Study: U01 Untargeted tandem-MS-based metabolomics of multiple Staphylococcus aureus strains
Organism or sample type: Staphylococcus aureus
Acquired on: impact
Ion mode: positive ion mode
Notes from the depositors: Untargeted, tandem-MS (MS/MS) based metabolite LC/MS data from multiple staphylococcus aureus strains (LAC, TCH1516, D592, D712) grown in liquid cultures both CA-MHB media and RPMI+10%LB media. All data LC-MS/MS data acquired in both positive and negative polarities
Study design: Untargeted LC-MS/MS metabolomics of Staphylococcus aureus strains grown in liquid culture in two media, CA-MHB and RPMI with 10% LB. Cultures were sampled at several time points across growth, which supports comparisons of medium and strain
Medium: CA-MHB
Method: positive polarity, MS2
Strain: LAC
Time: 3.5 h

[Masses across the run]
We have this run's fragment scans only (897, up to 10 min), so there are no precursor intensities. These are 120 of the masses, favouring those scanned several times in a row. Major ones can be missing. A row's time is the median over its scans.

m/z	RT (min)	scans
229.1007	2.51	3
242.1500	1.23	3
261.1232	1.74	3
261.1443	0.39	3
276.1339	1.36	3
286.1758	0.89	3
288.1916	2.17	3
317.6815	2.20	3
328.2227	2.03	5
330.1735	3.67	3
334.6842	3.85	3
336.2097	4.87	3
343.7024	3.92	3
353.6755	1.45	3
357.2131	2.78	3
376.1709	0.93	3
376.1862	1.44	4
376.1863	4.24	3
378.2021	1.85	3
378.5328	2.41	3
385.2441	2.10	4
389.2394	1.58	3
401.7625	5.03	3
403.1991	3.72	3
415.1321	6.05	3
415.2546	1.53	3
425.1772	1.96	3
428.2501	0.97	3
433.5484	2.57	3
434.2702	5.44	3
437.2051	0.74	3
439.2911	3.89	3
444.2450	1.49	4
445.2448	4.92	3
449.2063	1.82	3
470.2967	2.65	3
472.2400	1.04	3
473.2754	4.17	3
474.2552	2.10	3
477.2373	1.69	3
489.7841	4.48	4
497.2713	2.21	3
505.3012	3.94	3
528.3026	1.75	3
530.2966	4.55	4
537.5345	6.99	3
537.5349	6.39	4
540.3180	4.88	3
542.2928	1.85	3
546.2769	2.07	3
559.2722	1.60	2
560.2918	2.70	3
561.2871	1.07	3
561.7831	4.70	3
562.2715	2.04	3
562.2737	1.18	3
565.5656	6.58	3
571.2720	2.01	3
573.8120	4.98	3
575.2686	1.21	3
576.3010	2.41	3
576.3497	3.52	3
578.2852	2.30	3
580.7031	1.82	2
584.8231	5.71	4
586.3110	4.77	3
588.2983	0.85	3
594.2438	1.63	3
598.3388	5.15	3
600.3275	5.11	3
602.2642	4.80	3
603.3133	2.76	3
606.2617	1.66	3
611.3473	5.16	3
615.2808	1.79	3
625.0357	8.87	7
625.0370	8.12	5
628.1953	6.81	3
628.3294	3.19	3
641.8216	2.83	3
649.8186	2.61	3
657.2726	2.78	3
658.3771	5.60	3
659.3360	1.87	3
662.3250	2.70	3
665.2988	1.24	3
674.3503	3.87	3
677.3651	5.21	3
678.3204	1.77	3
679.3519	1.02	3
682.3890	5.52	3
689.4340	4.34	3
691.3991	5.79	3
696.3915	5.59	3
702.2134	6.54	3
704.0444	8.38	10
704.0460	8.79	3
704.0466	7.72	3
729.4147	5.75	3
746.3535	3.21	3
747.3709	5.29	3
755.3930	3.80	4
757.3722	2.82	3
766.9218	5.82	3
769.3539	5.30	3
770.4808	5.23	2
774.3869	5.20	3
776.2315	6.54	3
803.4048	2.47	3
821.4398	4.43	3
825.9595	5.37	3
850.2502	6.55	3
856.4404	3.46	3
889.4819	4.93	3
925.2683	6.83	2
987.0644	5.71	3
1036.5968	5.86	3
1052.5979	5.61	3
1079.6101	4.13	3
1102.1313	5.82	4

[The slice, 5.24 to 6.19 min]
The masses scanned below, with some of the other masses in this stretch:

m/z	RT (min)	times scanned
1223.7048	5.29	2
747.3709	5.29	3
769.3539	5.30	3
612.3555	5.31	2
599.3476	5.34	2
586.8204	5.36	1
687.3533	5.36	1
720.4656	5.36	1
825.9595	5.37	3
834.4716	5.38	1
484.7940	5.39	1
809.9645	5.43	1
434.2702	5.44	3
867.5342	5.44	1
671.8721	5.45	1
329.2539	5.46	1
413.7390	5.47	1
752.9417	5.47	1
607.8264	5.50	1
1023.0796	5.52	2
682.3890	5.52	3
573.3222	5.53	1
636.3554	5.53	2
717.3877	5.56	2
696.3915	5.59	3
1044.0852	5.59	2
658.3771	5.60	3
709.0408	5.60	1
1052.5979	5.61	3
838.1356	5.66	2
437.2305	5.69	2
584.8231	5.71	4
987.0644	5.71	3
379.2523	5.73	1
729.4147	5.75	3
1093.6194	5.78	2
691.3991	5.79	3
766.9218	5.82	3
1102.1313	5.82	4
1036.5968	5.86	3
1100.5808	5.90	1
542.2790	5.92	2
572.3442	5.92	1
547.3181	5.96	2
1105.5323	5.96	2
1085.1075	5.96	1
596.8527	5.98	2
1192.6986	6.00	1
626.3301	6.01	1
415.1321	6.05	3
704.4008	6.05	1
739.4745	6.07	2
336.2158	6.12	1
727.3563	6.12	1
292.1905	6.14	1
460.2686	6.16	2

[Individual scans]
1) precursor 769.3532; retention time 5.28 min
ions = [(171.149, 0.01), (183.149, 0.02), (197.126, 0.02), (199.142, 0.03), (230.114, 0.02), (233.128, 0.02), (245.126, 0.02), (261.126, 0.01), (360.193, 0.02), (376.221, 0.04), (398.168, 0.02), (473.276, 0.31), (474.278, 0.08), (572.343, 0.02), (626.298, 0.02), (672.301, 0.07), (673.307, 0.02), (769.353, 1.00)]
Likely formula C39H50N6O9 ([M+Na]+, ion C39H50N6NaO9+). Likely class: Polypeptides. This ion alone may not settle the call.
Peak assignments:
- 769.353 = precursor
- 199.142 = C10H19N2O2+
- 183.149 = C10H19N2O+
- 171.149 = C9H19N2O+

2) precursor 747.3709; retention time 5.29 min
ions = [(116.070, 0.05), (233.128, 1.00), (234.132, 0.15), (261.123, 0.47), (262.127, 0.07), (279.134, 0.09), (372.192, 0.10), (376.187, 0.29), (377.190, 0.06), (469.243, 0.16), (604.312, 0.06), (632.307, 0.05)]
Appears at about the same time as scan 1, and the two masses fit one molecule, C39H50N6O9, as [M+Na]+ there and [M+H]+ here. The ion is then C39H51N6O9+.
Peak assignments:
- 632.307 = C34H42N5O7+
- 261.123 = C14H17N2O3+
- 233.128 = C13H17N2O2+
- 116.070 = C5H10NO2+

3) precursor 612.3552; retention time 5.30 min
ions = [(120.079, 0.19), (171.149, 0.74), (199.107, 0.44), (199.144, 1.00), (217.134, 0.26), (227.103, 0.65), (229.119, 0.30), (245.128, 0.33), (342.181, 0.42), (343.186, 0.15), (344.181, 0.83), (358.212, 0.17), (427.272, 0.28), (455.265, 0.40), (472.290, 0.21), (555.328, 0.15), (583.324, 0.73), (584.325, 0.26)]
Fragments with one fitting formula: 171.149 C9H19N2O+.

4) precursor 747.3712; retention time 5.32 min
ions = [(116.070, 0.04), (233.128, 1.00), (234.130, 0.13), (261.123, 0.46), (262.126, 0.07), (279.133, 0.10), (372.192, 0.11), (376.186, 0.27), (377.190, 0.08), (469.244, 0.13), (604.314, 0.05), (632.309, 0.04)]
Elutes with scan 1, and the two masses fit one molecule, C39H50N6O9, as [M+Na]+ there and [M+H]+ here. So this ion is probably C39H51N6O9+.
Peak assignments:
- 632.309 = C34H42N5O7+
- 233.128 = C13H17N2O2+
- 116.070 = C5H10NO2+

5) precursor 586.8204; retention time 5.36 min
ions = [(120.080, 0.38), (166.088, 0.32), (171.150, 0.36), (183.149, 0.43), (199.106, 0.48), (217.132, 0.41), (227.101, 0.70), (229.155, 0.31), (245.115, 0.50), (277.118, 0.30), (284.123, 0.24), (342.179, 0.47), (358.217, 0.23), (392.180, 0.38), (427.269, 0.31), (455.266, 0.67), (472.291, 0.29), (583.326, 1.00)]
Fragments with one fitting formula: 120.080 C8H10N+. Commonly read as 120.080 (phenylalanine immonium), though other structures fit.

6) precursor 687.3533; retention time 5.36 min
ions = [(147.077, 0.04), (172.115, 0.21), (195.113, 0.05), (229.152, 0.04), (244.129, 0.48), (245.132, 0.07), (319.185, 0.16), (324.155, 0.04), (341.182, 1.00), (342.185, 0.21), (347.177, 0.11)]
Tentative composition C34H51N6O7S+.
Peak assignments:
- 195.113 = C10H15N2O2+
- 172.115 = C9H18NS+

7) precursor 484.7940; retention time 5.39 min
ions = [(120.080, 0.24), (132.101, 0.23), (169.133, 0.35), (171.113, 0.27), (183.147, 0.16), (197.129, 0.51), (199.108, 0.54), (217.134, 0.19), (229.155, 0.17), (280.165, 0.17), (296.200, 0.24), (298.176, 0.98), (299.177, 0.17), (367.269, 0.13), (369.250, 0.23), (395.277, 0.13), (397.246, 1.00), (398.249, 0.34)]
Fragments with one fitting formula: 120.080 C8H10N+. Commonly read as 120.080 (phenylalanine immonium), though other structures fit.

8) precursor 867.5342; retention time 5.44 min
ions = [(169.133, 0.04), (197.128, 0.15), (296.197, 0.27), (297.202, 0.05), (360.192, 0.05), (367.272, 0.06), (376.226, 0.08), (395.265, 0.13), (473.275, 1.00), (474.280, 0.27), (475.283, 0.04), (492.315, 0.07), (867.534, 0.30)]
Likely formula C45H70N8O9 ([M+H]+, ion C45H71N8O9+).
Peak assignments:
- 867.534 = precursor
- 367.272 = C24H35N2O+
- 197.128 = C10H17N2O2+
- 169.133 = C9H17N2O+

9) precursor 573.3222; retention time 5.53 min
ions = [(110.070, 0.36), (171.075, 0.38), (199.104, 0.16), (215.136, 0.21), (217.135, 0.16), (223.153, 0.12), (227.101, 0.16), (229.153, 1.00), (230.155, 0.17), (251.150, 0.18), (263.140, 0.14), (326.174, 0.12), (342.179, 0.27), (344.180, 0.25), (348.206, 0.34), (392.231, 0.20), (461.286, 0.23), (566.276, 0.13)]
Tentative composition C25H45N6O9+.
Peak assignments:
- 392.231 = C24H30N3O2+
- 348.206 = C22H26N3O+
- 344.180 = C15H26N3O6+
- 263.140 = C19H19O+
- 229.153 = C11H21N2O3+
- 199.104 = C4H15N4O5+
- 171.075 = C7H11N2O3+
- 110.070 = C5H8N3+

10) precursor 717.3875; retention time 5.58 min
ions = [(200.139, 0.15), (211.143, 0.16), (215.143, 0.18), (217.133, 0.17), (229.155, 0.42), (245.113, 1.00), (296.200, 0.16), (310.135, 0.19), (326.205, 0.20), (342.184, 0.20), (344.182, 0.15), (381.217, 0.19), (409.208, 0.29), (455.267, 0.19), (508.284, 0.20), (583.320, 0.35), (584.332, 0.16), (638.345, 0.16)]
Unknown.

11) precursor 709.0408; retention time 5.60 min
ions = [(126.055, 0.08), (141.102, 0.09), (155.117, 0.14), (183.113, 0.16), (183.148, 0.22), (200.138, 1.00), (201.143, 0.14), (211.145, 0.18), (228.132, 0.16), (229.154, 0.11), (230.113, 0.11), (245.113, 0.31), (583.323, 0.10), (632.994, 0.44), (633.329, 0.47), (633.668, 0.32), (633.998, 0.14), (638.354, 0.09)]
Fragments with one fitting formula: 126.055 C6H8NO2+.

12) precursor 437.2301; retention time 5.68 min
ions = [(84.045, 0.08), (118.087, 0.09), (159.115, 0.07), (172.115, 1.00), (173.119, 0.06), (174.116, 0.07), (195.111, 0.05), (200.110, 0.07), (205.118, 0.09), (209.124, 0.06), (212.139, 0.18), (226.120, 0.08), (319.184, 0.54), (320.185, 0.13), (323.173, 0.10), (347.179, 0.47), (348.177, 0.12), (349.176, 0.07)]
Fragments with one fitting formula: 84.045 C4H6NO+.

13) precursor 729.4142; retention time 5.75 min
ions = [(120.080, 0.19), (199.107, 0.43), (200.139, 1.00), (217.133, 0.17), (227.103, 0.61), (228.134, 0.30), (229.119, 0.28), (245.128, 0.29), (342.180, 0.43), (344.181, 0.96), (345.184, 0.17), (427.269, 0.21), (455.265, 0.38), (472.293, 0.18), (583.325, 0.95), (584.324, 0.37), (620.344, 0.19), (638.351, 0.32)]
Mass differences fit C3H9NO2 to 638.351. Fragments with one fitting formula: 120.080 C8H10N+. Commonly read as 120.080 (phenylalanine immonium), though other structures fit.

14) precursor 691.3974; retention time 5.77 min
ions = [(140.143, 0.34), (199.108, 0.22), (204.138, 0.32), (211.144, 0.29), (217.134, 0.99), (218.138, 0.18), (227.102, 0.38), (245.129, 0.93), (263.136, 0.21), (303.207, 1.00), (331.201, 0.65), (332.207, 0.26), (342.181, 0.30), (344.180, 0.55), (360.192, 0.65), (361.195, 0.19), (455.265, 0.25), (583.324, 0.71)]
Fragments with one fitting formula: 140.143 C9H18N+.

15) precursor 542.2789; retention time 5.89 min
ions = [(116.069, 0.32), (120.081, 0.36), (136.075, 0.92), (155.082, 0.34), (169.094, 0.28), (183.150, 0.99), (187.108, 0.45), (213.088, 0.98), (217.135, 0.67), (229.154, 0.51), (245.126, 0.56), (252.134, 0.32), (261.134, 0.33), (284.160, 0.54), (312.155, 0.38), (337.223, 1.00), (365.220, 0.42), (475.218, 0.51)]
Fragments with one fitting formula: 120.081 C8H10N+, 116.069 C5H10NO2+. Commonly read as 120.081 (phenylalanine immonium), though other structures fit.

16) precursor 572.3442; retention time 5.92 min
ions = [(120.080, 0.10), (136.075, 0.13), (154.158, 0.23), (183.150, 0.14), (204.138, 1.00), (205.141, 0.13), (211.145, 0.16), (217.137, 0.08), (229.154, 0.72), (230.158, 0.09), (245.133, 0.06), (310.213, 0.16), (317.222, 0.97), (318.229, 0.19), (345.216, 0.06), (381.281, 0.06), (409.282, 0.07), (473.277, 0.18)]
Fragments with one fitting formula: 154.158 C10H20N+, 120.080 C8H10N+.

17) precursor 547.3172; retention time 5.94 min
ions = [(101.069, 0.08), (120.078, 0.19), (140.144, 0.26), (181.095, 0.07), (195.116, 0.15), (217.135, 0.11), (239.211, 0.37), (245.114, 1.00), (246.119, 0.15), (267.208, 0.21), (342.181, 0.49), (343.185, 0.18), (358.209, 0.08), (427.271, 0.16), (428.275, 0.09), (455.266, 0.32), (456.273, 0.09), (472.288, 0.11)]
Fragments with one fitting formula: 140.144 C9H18N+, 101.069 C4H9N2O+.

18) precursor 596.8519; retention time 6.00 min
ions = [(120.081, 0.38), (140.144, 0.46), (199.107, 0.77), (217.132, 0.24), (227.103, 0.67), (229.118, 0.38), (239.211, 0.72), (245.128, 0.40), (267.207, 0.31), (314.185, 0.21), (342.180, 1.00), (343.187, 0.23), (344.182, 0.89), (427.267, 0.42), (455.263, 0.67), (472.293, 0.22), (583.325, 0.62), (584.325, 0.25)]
Fragments with one fitting formula: 140.144 C9H18N+, 120.081 C8H10N+. Commonly read as 120.081 (phenylalanine immonium), though other structures fit.

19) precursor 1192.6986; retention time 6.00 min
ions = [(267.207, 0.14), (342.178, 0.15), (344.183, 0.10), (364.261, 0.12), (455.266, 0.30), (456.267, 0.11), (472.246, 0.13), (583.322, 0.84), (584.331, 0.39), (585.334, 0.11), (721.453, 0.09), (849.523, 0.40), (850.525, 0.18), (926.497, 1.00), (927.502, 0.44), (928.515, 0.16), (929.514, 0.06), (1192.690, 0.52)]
Tentative composition C60H94N11O14+.
Peak assignments:
- 1192.690 = precursor
- 364.261 = C25H34NO+

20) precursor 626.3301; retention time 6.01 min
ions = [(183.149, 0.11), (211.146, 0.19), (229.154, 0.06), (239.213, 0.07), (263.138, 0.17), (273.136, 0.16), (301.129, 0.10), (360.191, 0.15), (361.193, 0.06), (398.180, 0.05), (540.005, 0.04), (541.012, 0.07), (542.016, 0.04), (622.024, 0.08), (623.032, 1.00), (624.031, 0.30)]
Likely formula C31H43N7O7 ([M+H]+, ion C31H44N7O7+). Some main peaks are unassigned, so the spectrum may be mixed.

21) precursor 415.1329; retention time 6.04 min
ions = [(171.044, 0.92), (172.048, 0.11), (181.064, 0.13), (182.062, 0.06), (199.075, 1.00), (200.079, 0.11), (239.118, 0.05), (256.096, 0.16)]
[M+H]+, C21H22N2O5S, CCOc1ccc2ccccc2c1C(=O)NC1C(=O)N2C1SC(C)(C)C2C(=O)O, nafcillin [level 2] Stereochemistry is not determined. Compound class: Organic acids and derivatives > Carboxylic acids and derivatives.
Peak assignments:
- 256.096 = C15H14NO3+
- 199.075 = C13H11O2+ from *C(=O)c1c(OCC)ccc2ccccc12
- 182.062 = C9H12NOS+

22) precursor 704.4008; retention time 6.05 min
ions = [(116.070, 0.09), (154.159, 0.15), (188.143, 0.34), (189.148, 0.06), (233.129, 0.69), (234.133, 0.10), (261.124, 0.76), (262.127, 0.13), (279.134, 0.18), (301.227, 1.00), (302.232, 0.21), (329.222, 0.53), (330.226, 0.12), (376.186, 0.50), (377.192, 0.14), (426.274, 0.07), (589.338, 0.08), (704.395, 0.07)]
Likely formula C39H53N5O7 ([M+H]+, ion C39H54N5O7+). Likely class: Carboxylic acids and derivatives.
Peak assignments:
- 704.395 = precursor
- 301.227 = C19H29N2O+
- 279.134 = C14H19N2O4+
- 233.129 = C13H17N2O2+
- 188.143 = C13H18N+
- 154.159 = C10H20N+
- 116.070 = C5H10NO2+

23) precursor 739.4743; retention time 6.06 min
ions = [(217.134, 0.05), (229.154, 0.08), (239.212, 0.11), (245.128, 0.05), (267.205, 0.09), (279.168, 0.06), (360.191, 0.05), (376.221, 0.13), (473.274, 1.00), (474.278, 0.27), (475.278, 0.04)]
Likely formula C40H62N6O7 ([M+H]+, ion C40H63N6O7+). Likely class: Polypeptides.
Peak assignments:
- 376.221 = C20H30N3O4+
- 279.168 = C15H23N2O3+
- 267.205 = C15H27N2O2+
- 245.128 = C14H17N2O2+
- 239.212 = C14H27N2O+
- 229.154 = C11H21N2O3+

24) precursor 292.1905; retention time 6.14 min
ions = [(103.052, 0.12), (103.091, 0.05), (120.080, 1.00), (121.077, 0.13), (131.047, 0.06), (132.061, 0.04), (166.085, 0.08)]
[M+H]+ of C17H25NO3; best candidate, uncertain: Phe-C8:0, CCCCCCCC(=O)NC(Cc1ccccc1)C(=O)O. Likely class: Carboxylic acids and derivatives.
Peak assignments:
- 166.085 = C9H12NO2+
- 120.080 = C8H10N+
Chance of each structure for C17H25NO3 [M+H]+:
- Phe-C8:0, CCCCCCCC(=O)NC(Cc1ccccc1)C(=O)O (0.59)
- other (0.41)

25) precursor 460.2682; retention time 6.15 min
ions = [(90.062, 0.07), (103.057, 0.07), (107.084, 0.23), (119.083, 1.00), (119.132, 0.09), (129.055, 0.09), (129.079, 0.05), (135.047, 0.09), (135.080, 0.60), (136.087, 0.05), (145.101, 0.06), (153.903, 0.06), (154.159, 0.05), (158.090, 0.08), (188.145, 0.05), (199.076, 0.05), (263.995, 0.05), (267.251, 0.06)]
The ion is C26H38NO6+. This scan alone may not settle the call. Some main peaks are unassigned, so the spectrum may be mixed.

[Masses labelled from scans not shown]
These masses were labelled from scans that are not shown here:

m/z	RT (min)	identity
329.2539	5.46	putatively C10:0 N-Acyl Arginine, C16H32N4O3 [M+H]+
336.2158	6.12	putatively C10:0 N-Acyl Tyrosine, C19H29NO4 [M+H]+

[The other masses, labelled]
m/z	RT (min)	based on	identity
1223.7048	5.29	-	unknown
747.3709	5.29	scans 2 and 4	probably C39H50N6O9 [M+H]+
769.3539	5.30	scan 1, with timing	probably [M+Na]+ of the molecule that gives 747.3709 (C39H50N6O9)
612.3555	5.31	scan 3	unknown
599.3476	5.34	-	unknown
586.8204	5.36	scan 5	unknown
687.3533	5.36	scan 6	tentatively C34H51N6O7S+
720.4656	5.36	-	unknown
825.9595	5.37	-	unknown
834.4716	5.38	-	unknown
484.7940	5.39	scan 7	unknown
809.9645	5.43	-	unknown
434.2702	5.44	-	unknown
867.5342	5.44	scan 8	probably C45H70N8O9 [M+H]+
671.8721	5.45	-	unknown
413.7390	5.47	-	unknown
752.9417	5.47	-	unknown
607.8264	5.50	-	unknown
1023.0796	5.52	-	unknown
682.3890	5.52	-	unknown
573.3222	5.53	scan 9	tentatively C25H45N6O9+
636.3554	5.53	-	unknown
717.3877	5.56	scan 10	unknown
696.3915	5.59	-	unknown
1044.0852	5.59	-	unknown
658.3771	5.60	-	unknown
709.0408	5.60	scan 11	unknown
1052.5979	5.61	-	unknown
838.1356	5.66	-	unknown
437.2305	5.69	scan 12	unknown
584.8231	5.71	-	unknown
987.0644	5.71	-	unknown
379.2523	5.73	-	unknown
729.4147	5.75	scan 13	unknown
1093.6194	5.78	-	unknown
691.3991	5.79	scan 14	unknown
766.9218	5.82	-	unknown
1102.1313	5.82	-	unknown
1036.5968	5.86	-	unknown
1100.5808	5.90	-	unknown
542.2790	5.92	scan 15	unknown
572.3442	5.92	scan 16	unknown
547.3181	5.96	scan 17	unknown
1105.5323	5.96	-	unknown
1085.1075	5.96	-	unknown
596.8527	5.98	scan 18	unknown
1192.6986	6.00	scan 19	tentatively C60H94N11O14+
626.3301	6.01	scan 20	probably C31H43N7O7 [M+H]+ (the spectrum may be mixed)
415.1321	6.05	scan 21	putatively nafcillin, C21H22N2O5S [M+H]+
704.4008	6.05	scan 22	probably C39H53N5O7 [M+H]+
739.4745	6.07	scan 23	probably C40H62N6O7 [M+H]+
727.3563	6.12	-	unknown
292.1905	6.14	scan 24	tentatively Phe-C8:0, C17H25NO3 [M+H]+
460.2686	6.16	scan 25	probably C26H38NO6+ (the spectrum may be mixed)

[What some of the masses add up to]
- At 5.29 min, 2 masses probably come from one molecule, C39H50N6O9: 747.3709 [M+H]+ and 769.3539 [M+Na]+.